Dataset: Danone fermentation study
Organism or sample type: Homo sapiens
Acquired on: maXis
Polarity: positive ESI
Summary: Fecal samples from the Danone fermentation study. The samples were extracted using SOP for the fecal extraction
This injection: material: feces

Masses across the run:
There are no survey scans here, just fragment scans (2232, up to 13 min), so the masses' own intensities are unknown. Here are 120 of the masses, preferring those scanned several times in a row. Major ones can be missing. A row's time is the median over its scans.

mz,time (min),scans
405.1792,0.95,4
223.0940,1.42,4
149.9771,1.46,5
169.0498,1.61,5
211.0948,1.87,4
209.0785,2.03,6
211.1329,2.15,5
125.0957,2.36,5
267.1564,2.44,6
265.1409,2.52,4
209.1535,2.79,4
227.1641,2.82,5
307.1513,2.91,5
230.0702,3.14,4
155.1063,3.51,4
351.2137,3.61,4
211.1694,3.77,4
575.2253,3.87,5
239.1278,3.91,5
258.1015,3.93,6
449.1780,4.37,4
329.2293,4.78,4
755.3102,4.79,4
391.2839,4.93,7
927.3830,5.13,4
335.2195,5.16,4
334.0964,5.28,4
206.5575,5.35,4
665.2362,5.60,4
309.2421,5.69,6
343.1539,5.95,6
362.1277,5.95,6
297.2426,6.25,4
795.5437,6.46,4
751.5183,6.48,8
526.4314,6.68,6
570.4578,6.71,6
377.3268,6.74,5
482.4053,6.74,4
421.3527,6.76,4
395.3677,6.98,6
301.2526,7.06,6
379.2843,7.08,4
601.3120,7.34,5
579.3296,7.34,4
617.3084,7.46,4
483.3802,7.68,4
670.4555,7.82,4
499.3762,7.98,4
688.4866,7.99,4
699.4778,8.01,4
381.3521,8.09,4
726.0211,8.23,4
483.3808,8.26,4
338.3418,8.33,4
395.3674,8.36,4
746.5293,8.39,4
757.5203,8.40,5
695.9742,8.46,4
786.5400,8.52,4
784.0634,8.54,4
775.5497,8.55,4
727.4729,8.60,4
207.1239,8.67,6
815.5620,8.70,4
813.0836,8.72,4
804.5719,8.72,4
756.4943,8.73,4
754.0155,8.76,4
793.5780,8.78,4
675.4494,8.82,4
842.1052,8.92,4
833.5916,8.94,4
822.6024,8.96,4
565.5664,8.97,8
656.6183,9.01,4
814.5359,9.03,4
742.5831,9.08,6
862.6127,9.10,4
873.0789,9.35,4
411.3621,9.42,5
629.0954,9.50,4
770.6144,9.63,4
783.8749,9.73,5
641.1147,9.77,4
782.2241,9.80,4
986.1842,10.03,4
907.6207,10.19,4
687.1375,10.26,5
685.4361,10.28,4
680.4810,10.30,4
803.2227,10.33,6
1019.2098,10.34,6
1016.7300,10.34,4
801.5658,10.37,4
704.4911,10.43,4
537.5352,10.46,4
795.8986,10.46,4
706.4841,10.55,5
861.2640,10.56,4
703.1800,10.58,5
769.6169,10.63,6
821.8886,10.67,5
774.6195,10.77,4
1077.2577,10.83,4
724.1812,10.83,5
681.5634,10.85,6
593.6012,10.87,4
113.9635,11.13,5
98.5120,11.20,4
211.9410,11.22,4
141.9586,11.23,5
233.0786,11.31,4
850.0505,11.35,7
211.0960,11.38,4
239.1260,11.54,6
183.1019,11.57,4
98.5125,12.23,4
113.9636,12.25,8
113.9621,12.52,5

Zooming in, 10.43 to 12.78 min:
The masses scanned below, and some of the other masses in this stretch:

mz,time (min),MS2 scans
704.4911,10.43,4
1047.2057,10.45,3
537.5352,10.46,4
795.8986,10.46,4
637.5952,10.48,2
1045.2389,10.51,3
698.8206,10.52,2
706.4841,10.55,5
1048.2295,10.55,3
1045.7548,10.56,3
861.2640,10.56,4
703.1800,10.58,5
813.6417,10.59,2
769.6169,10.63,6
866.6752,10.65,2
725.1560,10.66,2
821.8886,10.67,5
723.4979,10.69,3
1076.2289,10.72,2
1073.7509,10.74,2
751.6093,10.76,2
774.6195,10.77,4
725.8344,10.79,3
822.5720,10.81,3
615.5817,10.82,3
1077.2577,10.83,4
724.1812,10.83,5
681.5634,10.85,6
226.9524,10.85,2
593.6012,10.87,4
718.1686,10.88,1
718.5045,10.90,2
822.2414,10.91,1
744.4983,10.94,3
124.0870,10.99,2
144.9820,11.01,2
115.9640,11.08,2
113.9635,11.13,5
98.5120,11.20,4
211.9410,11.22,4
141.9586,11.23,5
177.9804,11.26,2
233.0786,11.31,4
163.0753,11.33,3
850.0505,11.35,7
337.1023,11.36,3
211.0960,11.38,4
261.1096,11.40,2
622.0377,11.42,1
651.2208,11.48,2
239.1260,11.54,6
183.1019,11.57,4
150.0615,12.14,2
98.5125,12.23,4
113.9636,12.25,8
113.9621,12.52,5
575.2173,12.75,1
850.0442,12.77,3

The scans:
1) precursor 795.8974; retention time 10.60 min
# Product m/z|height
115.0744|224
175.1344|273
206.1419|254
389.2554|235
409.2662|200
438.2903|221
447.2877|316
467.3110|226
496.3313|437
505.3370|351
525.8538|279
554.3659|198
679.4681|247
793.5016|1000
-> Unknown.

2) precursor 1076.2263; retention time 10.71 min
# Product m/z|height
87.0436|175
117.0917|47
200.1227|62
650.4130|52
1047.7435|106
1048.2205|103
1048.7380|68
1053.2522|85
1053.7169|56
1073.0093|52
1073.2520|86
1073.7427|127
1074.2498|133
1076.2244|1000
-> Fragments with one fitting formula: 117.0917 C6H13O2+, 87.0436 C4H7O2+.

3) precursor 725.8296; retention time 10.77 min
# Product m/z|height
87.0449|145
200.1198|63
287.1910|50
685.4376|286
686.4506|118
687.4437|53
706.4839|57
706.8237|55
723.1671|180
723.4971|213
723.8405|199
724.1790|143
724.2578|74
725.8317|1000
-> Fragments with one fitting formula: 87.0449 C4H7O2+.

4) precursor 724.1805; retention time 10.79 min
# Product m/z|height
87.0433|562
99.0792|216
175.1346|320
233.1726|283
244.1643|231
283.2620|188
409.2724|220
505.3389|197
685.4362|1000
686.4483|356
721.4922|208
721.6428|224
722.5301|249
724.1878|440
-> Fragments with one fitting formula: 87.0433 C4H7O2+.

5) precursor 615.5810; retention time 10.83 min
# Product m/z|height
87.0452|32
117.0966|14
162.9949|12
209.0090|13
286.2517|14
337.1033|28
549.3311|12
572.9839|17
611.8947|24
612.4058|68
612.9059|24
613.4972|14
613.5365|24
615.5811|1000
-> Tentative composition C38H76N2NaO2+. This ion alone may not settle the call.

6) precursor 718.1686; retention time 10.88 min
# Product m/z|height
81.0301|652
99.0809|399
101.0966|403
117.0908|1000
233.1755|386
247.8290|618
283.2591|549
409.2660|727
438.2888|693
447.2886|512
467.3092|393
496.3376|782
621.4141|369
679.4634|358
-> Fragments with one fitting formula: 101.0966 C6H13O+, 99.0809 C6H11O+.

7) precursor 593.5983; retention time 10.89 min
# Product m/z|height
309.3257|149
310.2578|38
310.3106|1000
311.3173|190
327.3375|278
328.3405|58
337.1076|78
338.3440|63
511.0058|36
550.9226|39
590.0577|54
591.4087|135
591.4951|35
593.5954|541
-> Tentatively CCCCCCCCCCCCCCCCCC(=O)NCCNC(=O)CCCCCCCCCCCCCCCCC or a related isomer (C38H76N2O2, [M+H]+). This scan alone may not settle the call. Confidence 0.62.
Assigned peaks: 309.3257: C20H41N2+ | 310.3106: C20H40NO+ | 327.3375: C20H43N2O+ | 593.5954: precursor

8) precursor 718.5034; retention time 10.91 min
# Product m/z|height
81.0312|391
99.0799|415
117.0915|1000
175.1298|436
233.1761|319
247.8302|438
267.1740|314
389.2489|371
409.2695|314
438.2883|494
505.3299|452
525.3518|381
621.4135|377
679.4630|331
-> Fragments with one fitting formula: 117.0915 C6H13O2+.

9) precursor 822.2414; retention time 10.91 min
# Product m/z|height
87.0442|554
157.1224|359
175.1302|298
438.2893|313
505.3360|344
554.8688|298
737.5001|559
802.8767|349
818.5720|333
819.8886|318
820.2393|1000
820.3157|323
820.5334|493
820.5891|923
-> Fragments with one fitting formula: 157.1224 C9H17O2+, 87.0442 C4H7O2+.

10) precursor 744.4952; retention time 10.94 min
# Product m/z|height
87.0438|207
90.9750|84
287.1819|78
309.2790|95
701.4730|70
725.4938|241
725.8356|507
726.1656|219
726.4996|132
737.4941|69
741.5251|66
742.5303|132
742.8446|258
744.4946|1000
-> Fragments with one fitting formula: 87.0438 C4H7O2+.

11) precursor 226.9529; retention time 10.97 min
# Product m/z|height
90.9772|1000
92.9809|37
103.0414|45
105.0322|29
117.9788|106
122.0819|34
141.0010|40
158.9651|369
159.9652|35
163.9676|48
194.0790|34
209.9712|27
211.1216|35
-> Reads as salt cluster ion. Confidence 0.80.

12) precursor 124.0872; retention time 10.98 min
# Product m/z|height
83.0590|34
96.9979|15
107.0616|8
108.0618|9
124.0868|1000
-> Tentative composition C6H10N3+.

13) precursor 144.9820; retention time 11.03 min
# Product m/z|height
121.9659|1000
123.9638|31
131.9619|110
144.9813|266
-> Reads as inorganic or metal-containing ion. Confidence 0.80.

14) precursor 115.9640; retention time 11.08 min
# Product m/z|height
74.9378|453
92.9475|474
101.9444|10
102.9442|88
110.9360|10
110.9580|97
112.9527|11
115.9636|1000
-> Reads as inorganic or metal-containing ion. Confidence 0.80.

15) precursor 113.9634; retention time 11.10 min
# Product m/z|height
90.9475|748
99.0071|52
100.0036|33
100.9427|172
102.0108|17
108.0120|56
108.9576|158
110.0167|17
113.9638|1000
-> Reads as inorganic or metal-containing ion. Confidence 0.80.

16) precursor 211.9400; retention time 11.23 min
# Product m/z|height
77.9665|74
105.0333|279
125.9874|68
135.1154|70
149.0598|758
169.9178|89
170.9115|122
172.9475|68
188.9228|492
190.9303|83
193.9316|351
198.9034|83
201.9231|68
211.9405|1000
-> Reads as inorganic or metal-containing ion. Confidence 0.65.

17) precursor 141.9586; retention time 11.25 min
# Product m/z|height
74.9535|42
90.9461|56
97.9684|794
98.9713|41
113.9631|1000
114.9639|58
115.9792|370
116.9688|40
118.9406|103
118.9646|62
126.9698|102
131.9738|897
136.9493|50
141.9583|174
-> Reads as inorganic or metal-containing ion. Confidence 0.80.

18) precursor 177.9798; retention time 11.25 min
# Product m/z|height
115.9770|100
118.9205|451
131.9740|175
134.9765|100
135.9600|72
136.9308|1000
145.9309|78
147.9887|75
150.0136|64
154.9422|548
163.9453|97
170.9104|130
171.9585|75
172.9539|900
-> Reads as inorganic or metal-containing ion. Confidence 0.80.

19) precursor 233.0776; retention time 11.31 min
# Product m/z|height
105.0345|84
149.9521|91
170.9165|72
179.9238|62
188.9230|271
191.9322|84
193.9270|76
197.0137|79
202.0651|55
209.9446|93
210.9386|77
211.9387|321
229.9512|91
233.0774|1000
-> The ion is C11H14NaO4+. This ion alone may not settle the call.

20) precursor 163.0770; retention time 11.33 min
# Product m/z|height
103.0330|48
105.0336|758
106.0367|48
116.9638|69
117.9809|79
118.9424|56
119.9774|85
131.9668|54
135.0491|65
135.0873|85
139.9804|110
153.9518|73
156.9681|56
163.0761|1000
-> No confident match or formula.

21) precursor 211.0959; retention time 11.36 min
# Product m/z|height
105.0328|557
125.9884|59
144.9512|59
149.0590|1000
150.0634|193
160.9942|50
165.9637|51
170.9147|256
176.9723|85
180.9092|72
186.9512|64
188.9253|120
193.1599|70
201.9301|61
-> Likely 2-(2-Hydroxyethoxy)ethyl benzoate, O=C(OCCOCCO)c1ccccc1 (C11H14O4, [M+H]+). Confidence 0.73. Likely class: Benzene and substituted derivatives. This scan alone may not settle the call.
Assigned peaks: 105.0328: C7H5O+ benzoyl | 149.0590: C9H9O2+ (loss of C2H6O2)
Possible structures for C11H14O4 [M+H]+ (probability): 2-(2-Hydroxyethoxy)ethyl benzoate, O=C(OCCOCCO)c1ccccc1: 0.73 | none of these: 0.27

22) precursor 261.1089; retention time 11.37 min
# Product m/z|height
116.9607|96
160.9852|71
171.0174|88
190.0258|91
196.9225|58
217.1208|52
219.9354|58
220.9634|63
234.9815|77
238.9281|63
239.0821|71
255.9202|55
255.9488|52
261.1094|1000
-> The ion is C13H18NaO4+. This ion alone may not settle the call.

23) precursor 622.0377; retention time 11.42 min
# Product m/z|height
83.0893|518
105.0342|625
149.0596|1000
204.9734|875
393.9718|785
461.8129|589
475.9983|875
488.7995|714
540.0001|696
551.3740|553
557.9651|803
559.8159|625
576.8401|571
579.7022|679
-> Reads as inorganic or metal-containing ion. Confidence 0.65.

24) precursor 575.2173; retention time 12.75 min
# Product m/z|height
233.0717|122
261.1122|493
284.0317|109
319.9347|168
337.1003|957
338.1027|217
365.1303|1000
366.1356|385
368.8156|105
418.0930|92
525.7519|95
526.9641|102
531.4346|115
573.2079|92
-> Tentative formulas, best first: C35H31N2O6+ 0.11.

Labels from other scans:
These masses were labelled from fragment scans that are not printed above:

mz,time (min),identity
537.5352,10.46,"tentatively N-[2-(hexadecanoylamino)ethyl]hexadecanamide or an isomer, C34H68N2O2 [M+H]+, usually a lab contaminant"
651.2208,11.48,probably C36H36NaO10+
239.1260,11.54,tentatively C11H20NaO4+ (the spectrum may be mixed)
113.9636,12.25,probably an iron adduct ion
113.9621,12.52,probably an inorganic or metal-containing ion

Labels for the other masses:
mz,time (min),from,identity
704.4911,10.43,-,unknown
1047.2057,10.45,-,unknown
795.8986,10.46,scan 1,unknown
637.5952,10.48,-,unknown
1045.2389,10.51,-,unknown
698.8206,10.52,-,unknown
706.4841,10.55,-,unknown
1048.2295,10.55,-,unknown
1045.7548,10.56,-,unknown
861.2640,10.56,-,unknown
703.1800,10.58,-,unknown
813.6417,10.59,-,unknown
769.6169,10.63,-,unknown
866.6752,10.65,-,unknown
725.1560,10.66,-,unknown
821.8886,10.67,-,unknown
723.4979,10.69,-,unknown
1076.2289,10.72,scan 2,unknown
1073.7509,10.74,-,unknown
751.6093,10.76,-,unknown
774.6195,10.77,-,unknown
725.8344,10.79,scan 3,unknown
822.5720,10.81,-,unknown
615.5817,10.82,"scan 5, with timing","probably [M+Na]+ of the molecule that gives 593.6012 (C38H76N2O2), usually a lab contaminant"
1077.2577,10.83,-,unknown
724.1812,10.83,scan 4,unknown
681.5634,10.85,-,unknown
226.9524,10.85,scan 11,probably a salt cluster ion
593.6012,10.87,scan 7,"tentatively CCCCCCCCCCCCCCCCCC(=O)NCCNC(=O)CCCCCCCCCCCCCCCCC or an isomer, C38H76N2O2 [M+H]+, usually a lab contaminant"
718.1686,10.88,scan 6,unknown
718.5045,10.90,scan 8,unknown
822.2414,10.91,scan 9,unknown
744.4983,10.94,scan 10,unknown
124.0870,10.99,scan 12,tentatively C6H10N3+
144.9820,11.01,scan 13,probably an inorganic or metal-containing ion
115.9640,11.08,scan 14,probably an inorganic or metal-containing ion
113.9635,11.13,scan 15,probably an inorganic or metal-containing ion
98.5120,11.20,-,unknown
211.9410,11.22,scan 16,probably an inorganic or metal-containing ion
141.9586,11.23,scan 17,probably an inorganic or metal-containing ion
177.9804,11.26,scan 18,probably an inorganic or metal-containing ion
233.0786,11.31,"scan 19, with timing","probably [M+Na]+ of the molecule that gives 211.0960 (likely 2-(2-Hydroxyethoxy)ethyl benzoate), usually a lab contaminant"
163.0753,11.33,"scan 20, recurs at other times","unknown (perhaps background, or a peak's tail)"
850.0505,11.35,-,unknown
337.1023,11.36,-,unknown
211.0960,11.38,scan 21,"likely 2-(2-Hydroxyethoxy)ethyl benzoate, C11H14O4 [M+H]+, usually a lab contaminant"
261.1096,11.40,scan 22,probably C13H18NaO4+
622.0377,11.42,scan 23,probably an inorganic or metal-containing ion
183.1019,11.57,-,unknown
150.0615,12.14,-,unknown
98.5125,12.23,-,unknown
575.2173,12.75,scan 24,unknown
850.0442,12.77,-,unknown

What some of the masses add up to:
- At 10.87 min, 2 masses probably come from one molecule, tentatively CCCCCCCCCCCCCCCCCC(=O)NCCNC(=O)CCCCCCCCCCCCCCCCC or an isomer (C38H76N2O2), usually a lab contaminant: 593.6012 [M+H]+ and 615.5817 [M+Na]+.
- At 11.38 min, 2 masses probably come from one molecule, likely 2-(2-Hydroxyethoxy)ethyl benzoate (C11H14O4), usually a lab contaminant: 211.0960 [M+H]+ and 233.0786 [M+Na]+.